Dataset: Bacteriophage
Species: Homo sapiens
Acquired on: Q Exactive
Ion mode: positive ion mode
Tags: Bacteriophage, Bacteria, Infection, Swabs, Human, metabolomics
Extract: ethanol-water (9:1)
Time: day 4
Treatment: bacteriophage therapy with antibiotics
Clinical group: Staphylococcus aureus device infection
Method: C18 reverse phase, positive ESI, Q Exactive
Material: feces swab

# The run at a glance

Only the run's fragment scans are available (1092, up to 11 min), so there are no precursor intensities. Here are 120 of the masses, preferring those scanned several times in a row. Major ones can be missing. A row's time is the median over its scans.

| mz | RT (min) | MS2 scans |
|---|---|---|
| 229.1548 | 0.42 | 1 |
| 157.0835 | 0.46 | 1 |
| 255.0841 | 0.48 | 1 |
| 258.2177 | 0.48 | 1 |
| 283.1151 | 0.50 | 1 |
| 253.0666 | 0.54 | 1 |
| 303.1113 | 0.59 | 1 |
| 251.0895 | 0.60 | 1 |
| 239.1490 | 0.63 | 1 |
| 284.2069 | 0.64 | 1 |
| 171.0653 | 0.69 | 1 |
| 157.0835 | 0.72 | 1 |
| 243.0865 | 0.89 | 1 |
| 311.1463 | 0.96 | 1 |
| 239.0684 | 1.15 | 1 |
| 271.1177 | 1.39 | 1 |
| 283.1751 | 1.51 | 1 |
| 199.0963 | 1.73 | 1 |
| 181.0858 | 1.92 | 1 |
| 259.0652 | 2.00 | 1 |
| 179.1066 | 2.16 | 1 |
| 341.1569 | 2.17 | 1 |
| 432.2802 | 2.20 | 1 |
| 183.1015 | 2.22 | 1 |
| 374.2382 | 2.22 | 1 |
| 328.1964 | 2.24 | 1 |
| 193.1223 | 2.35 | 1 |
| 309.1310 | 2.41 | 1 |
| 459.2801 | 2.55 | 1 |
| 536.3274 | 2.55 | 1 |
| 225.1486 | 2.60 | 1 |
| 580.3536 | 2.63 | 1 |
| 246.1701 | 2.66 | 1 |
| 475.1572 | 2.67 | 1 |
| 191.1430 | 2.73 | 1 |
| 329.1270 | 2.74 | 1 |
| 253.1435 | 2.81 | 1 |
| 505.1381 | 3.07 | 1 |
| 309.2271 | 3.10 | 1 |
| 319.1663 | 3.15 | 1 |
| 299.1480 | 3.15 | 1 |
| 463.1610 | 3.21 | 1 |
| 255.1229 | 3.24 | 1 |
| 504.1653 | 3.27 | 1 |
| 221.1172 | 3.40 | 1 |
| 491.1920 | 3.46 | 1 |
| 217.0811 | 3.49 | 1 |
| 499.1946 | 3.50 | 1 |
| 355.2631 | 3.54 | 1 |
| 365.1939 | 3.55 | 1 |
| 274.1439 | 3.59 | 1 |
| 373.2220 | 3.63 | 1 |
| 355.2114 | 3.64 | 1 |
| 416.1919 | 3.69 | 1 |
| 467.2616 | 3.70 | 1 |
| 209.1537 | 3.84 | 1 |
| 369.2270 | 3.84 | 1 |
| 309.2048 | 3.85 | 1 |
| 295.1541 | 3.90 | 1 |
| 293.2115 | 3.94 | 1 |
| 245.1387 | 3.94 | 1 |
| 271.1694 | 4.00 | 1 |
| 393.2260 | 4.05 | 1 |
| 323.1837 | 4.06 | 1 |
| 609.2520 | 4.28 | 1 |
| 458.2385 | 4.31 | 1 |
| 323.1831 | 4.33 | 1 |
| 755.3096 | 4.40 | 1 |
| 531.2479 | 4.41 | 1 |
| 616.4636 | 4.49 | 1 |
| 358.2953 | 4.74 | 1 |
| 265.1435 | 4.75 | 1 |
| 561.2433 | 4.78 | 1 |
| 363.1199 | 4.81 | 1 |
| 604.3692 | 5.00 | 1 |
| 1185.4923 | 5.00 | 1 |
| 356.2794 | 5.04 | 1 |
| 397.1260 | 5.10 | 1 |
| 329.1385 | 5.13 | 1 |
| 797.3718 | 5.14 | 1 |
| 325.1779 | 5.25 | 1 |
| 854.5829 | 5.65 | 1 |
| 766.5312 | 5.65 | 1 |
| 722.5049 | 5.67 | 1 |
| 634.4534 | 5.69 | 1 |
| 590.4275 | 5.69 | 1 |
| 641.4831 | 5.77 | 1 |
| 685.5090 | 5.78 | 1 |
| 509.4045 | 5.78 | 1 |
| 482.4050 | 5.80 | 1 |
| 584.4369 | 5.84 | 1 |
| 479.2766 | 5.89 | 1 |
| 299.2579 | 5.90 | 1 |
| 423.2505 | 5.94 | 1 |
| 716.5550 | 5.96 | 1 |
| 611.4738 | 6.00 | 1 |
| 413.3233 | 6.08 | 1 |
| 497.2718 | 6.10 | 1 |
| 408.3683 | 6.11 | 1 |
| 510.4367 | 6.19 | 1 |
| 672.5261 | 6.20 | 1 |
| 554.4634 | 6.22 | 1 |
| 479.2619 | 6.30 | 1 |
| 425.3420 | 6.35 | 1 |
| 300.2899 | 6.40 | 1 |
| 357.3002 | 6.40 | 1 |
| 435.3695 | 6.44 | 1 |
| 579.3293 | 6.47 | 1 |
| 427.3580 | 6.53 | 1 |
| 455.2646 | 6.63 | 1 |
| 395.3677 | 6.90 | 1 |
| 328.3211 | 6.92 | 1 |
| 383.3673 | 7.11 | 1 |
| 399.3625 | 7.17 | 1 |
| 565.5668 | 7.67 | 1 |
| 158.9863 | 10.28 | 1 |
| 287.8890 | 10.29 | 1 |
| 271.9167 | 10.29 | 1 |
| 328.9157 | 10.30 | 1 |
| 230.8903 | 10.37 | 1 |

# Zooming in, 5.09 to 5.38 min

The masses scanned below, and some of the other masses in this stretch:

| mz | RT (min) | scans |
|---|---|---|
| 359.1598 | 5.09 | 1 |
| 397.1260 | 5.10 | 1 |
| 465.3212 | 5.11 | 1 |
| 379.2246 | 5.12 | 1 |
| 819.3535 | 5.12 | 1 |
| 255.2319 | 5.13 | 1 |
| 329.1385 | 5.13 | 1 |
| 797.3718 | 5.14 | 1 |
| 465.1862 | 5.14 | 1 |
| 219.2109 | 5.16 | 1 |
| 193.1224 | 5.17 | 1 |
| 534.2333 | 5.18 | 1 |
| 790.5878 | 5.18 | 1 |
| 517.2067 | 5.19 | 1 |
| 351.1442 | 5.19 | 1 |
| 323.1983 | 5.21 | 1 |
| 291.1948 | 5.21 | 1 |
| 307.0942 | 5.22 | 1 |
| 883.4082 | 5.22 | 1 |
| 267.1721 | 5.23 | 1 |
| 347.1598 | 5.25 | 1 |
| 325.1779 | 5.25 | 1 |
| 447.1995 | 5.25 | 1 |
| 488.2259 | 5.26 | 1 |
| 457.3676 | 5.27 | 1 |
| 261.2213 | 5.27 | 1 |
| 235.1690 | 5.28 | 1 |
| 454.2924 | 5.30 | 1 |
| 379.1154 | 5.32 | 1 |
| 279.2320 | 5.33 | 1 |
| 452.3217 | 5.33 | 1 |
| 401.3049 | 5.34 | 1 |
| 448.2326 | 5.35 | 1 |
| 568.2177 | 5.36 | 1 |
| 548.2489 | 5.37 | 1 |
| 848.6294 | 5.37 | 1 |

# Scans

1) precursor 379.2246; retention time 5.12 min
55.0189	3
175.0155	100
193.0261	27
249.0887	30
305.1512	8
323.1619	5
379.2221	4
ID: Candidate ion formulas, none certain: C18H36O6P+, score 0.67; C23H32NaO3+, score 0.09. If right, neutral C18H35O6P, [M+H]+. Assuming C18H36O6P+: fragment formulas: 323.1619 C14H28O6P+, 305.1512 C14H26O5P+, 249.0887 C10H18O5P+, 193.0261 C6H10O5P+, 175.0155 C6H8O4P+. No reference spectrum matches.

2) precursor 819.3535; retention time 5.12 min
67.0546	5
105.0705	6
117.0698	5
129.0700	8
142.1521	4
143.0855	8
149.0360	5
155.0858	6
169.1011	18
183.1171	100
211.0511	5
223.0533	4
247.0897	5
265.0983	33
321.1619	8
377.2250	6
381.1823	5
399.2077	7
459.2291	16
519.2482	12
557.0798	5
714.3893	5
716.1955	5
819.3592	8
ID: Small ions: 169.1011 C13H13+, 155.0858 C12H11+, 143.0855 C11H11+, 129.0700 C10H9+, 117.0698 C9H9+, 105.0705 C8H9+. No formula scored well. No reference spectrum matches.

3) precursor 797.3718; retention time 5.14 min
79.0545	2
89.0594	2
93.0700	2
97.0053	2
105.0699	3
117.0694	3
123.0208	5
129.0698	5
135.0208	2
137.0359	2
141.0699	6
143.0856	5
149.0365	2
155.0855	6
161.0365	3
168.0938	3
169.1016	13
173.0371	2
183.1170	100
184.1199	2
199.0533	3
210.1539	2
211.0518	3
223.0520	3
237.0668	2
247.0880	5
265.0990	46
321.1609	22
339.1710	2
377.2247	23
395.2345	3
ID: Small ions: 169.1016 C13H13+, 155.0855 C12H11+, 141.0699 C11H9+, 129.0698 C10H9+. No formula scored well. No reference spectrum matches.

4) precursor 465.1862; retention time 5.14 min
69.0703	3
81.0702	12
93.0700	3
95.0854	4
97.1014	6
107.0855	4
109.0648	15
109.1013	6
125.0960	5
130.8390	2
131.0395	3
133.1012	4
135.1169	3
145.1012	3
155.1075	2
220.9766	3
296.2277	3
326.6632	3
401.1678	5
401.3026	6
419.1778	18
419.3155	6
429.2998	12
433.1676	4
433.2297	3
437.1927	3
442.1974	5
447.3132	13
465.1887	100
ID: Neutral losses: CO to 437.1927. Small ions: 145.1012 C11H13+, 135.1169 C10H15+, 133.1012 C10H13+, 125.0960 C8H13O+, 109.1013 C8H13+, 109.0648 C7H9O+, 107.0855 C8H11+, 97.1014 C7H13+, 95.0854 C7H11+, 93.0700 C7H9+, 81.0702 C6H9+, 69.0703 C5H9+. No formula scored well. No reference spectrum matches.

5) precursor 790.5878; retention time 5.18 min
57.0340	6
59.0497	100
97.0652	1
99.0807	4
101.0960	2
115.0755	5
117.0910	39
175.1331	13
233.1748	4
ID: Likely CC(O)COC(C)COC(C)COC(C)COC(C)COC(C)COC(C)COC(C)COC(C)COC(C)COC(C)COC(C)COC(C)CO (C39H80O14, [M+NH4]+). Class: Organooxygen compounds.
Fragment ions:
  57.0340 = C3H5O+
  59.0497 = C3H7O+
  115.0755 = C6H11O2+
  117.0910 = C6H13O2+
  175.1331 = C9H19O3+
  233.1748 = C12H25O4+
Candidates for C39H80O14 [M+NH4]+, with the chance of each:
  CC(O)COC(C)COC(C)COC(C)COC(C)COC(C)COC(C)COC(C)COC(C)COC(C)COC(C)COC(C)COC(C)CO (77%)
  none of these (23%)

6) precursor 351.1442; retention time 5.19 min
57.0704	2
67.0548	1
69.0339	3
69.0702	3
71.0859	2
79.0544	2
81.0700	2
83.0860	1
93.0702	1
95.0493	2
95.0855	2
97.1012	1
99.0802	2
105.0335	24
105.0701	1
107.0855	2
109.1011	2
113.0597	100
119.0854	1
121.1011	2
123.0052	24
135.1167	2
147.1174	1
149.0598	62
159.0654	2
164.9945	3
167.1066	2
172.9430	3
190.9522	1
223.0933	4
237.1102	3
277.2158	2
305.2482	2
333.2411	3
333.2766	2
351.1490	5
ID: Ion C18H23O7+, likely [M+H]+ of C18H22O7; structure open.
Fragment ions:
  105.0335 = C7H5O+
  113.0597 = C6H9O2+
  149.0598 = C9H9O2+
Candidates for C18H22O7 [M+H]+, with the chance of each:
  C=C(C)C(=O)OCCOC(=O)CCOCCOC(=O)c1ccccc1 (in silico) (11%)
  C=C(C)C(=O)OCCOCCOCCOC(=O)C(=O)c1ccccc1 (7%)
  none of these (82%)

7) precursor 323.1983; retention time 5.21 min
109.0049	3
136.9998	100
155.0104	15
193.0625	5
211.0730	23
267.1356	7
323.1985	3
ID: Likely butyl 3-dibutoxyphosphorylpropanoate, CCCCOC(=O)CCP(=O)(OCCCC)OCCCC (C15H31O5P, [M+H]+).
Fragment ions:
  136.9998 = C3H6O4P+
  155.0104 = C3H8O5P+
  193.0625 = C7H14O4P+
  211.0730 = C7H16O5P+
  267.1356 = C11H24O5P+
  323.1985 = precursor
Candidates for C15H31O5P [M+H]+, with the chance of each:
  butyl 3-dibutoxyphosphorylpropanoate, CCCCOC(=O)CCP(=O)(OCCCC)OCCCC (73%)
  none of these (27%)

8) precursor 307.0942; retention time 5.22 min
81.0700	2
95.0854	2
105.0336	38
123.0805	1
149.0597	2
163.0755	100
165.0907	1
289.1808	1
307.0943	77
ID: Tentatively CC(COC(=O)c1ccccc1)OC(=O)c1ccccc1 (C17H16O4, [M+Na]+). Class: Benzene and substituted derivatives.
Fragment ions:
  105.0336 = C7H5O+
  163.0755 = C10H11O2+
  307.0943 = precursor
Candidates for C17H16O4 [M+Na]+, with the chance of each:
  CC(COC(=O)c1ccccc1)OC(=O)c1ccccc1 (56%)
  3-benzoyloxypropyl benzoate, O=C(OCCCOC(=O)c1ccccc1)c1ccccc1 (18%)
  none of these (26%)

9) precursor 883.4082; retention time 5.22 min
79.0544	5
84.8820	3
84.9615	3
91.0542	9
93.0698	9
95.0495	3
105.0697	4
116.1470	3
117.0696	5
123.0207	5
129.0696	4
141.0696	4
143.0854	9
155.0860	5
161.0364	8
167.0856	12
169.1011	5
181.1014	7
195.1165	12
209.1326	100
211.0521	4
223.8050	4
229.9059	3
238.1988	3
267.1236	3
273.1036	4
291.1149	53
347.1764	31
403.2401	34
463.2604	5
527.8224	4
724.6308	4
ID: Small ions: 169.1011 C13H13+, 155.0860 C12H11+, 143.0854 C11H11+, 117.0696 C9H9+, 93.0698 C7H9+, 91.0542 C7H7+. No formula scored well. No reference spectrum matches.

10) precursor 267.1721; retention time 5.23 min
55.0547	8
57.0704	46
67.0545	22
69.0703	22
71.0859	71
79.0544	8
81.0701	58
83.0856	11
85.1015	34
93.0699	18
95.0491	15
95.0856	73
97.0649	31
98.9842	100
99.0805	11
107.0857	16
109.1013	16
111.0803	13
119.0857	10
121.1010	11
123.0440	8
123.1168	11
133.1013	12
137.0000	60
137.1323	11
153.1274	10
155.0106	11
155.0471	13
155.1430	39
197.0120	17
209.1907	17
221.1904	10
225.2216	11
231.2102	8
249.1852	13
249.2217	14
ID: Tentative composition C12H28O4P+.
Fragment ions:
  55.0547 = C4H7+
  57.0704 = C4H9+
  67.0545 = C5H7+
  69.0703 = C5H9+
  71.0859 = C5H11+
  79.0544 = C6H7+
  81.0701 = C6H9+
  83.0856 = C6H11+
  85.1015 = C6H13+
  93.0699 = C7H9+
  95.0491 = C6H7O+
  95.0856 = C7H11+
  97.0649 = C6H9O+
  98.9842 = H4O4P+
  99.0805 = C6H11O+
  107.0857 = C8H11+
  109.1013 = C8H13+
  111.0803 = C7H11O+
  119.0857 = C9H11+
  121.1010 = C9H13+
  123.1168 = C9H15+
  133.1013 = C10H13+
  137.1323 = C10H17+
  153.1274 = C10H17O+
  155.0471 = C4H12O4P+
  155.1430 = C10H19O+
Candidates for C12H27O4P [M+H]+, with the chance of each:
  Dodecyl dihydrogen phosphate, CCCCCCCCCCCCOP(=O)(O)O (26%)
  dodecan-2-yl dihydrogen phosphate, CCCCCCCCCCC(C)OP(=O)(O)O (11%)
  dodecan-3-yl dihydrogen phosphate, CCCCCCCCCC(CC)OP(=O)(O)O (9%)
  dodecan-5-yl dihydrogen phosphate, CCCCCCCC(CCCC)OP(=O)(O)O (8%)
  2-methylundecan-4-yl dihydrogen phosphate, CCCCCCCC(CC(C)C)OP(=O)(O)O (6%)
  none of these (40%)

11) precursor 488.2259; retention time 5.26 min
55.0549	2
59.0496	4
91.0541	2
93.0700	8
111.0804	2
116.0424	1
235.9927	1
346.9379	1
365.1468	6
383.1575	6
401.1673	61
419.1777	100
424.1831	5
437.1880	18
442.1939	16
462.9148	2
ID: Small ions: 93.0700 C7H9+. Candidate ion formulas, none certain: C19H39NO11P+, score 0.19. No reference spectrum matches.

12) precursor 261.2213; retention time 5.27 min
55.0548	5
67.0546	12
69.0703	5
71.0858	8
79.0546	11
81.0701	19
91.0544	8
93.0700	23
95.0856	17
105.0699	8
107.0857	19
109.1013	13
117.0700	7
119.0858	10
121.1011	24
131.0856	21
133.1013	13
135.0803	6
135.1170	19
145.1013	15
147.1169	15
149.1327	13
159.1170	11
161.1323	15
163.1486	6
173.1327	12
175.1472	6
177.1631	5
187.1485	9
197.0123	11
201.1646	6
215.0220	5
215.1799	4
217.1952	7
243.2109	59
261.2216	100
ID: Tentatively the lipid FA 18:3 (C18H30O2, [M+H-H2O]+).
Fragment ions:
  55.0548 = C4H7+
  67.0546 = C5H7+
  69.0703 = C5H9+
  71.0858 = C5H11+
  79.0546 = C6H7+
  81.0701 = C6H9+
  91.0544 = C7H7+
  93.0700 = C7H9+
  95.0856 = C7H11+
  105.0699 = C8H9+
  107.0857 = C8H11+
  109.1013 = C8H13+
  117.0700 = C9H9+
  119.0858 = C9H11+
  121.1011 = C9H13+
  131.0856 = C10H11+
  133.1013 = C10H13+
  135.0803 = C9H11O+
  135.1170 = C10H15+
  145.1013 = C11H13+
  147.1169 = C11H15+
  149.1327 = C11H17+
  159.1170 = C12H15+
  161.1323 = C12H17+
  163.1486 = C12H19+
  173.1327 = C13H17+
  177.1631 = C13H21+
  187.1485 = C14H19+
  201.1646 = C15H21+
  215.1799 = C16H23+
  217.1952 = C16H25+
  243.2109 = C18H27+
  261.2216 = precursor

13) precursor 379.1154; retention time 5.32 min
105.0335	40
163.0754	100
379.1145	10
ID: Tentative composition C20H20NaO6+.
Fragment ions:
  105.0335 = C7H5O+
  163.0754 = C10H11O2+
  379.1145 = precursor

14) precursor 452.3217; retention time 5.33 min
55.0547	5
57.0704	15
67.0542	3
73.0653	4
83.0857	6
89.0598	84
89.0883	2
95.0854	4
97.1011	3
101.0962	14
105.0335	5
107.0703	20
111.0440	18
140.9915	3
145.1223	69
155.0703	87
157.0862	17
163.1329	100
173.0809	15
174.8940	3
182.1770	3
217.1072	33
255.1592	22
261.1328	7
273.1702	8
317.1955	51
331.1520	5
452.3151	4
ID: Likely Bis[2-(2-butoxyethoxy)ethyl] hexandioate, CCCCOCCOCCOC(=O)CCCCC(=O)OCCOCCOCCCC (C22H42O8, [M+NH4]+).
Fragment ions:
  55.0547 = C4H7+
  57.0704 = C4H9+ (*CCCC)
  73.0653 = C4H9O+ (*OCCCC)
  83.0857 = C6H11+
  89.0598 = C4H9O2+
  101.0962 = C6H13O+ (*CCOCCCC)
  105.0335 = C7H5O+
  107.0703 = C4H11O3+
  111.0440 = C6H7O2+
  145.1223 = C8H17O2+ (*CCOCCOCCCC)
  155.0703 = C8H11O3+
  157.0862 = C8H13O3+
  163.1329 = C8H19O3+ (*OCCOCCOCCCC)
  173.0809 = C8H13O4+
  217.1072 = C10H17O5+
Candidates for C22H42O8 [M+NH4]+, with the chance of each:
  Bis[2-(2-butoxyethoxy)ethyl] hexandioate, CCCCOCCOCCOC(=O)CCCCC(=O)OCCOCCOCCCC (71%)
  bis[2-(2-butoxyethoxy)ethyl] 2-propylpropanedioate, CCCCOCCOCCOC(=O)C(CCC)C(=O)OCCOCCOCCCC (3%)
  none of these (26%)

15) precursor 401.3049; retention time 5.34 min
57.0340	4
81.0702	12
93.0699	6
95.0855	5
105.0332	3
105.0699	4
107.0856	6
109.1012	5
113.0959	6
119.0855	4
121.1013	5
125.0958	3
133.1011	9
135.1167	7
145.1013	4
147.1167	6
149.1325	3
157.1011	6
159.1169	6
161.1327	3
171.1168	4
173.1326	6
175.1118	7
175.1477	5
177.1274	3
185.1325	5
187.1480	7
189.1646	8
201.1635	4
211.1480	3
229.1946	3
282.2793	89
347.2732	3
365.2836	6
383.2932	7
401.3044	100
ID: The ion is C26H41O3+.

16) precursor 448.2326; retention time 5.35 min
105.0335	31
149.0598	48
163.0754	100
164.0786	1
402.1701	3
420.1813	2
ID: Ion C24H34NO7+, likely [M+NH4]+ of C24H30O7; structure open.
Fragment ions:
  105.0335 = C7H5O+
  149.0598 = C9H9O2+
  163.0754 = C10H11O2+

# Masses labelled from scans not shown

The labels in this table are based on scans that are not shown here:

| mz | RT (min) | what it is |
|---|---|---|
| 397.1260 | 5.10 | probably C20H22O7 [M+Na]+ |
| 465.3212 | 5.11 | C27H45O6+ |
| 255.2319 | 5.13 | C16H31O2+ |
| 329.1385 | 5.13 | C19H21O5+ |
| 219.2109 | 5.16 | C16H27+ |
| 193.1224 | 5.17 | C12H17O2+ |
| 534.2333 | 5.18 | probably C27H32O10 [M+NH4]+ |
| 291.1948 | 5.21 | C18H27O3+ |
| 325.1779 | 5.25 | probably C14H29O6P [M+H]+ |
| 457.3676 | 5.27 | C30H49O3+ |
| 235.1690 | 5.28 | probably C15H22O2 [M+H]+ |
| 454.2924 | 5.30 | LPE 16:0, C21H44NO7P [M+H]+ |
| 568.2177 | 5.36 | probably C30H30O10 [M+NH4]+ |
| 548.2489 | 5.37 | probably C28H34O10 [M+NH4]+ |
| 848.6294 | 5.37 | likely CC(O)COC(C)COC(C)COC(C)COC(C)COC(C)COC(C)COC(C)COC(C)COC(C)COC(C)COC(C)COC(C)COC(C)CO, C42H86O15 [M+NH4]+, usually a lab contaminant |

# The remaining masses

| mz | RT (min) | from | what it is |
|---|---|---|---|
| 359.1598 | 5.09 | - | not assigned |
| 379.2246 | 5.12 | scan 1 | not assigned |
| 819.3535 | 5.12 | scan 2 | not assigned |
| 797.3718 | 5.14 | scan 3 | not assigned |
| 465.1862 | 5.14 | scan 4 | not assigned |
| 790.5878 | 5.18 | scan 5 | likely CC(O)COC(C)COC(C)COC(C)COC(C)COC(C)COC(C)COC(C)COC(C)COC(C)COC(C)COC(C)COC(C)CO, C39H80O14 [M+NH4]+, usually a lab contaminant |
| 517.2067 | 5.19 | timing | probably [M+H]+ of the molecule that gives 534.2333 (C27H32O10) |
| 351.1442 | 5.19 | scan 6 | probably C18H22O7 [M+H]+ |
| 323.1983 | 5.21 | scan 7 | likely butyl 3-dibutoxyphosphorylpropanoate, C15H31O5P [M+H]+, usually a lab contaminant |
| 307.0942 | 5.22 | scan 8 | tentatively CC(COC(=O)c1ccccc1)OC(=O)c1ccccc1, C17H16O4 [M+Na]+, usually a lab contaminant |
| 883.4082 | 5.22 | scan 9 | not assigned |
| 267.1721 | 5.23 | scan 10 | tentatively C12H28O4P+ |
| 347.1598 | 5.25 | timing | probably [M+Na]+ of the molecule that gives 325.1779 (C14H29O6P) |
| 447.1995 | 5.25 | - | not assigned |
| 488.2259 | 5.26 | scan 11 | not assigned |
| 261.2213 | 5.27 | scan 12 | tentatively FA 18:3, C18H30O2 [M+H-H2O]+ |
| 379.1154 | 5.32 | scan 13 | tentatively C20H20NaO6+ |
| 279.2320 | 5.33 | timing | probably [M+H]+ of the molecule that gives 261.2213 (tentatively FA 18:3) |
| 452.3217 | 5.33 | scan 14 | likely Bis[2-(2-butoxyethoxy)ethyl] hexandioate, C22H42O8 [M+NH4]+, usually a lab contaminant |
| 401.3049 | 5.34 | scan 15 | probably C26H41O3+ |
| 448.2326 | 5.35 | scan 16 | probably C24H30O7 [M+NH4]+ |

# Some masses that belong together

- At 5.18 min, 2 masses probably come from one molecule, C27H32O10: 534.2333 [M+NH4]+ and 517.2067 [M+H]+.
- At 5.25 min, 2 masses probably come from one molecule, C14H29O6P: 325.1779 [M+H]+ and 347.1598 [M+Na]+.
- At 5.27 min, 2 masses probably come from one molecule, tentatively FA 18:3 (C18H30O2): 261.2213 [M+H-H2O]+ and 279.2320 [M+H]+.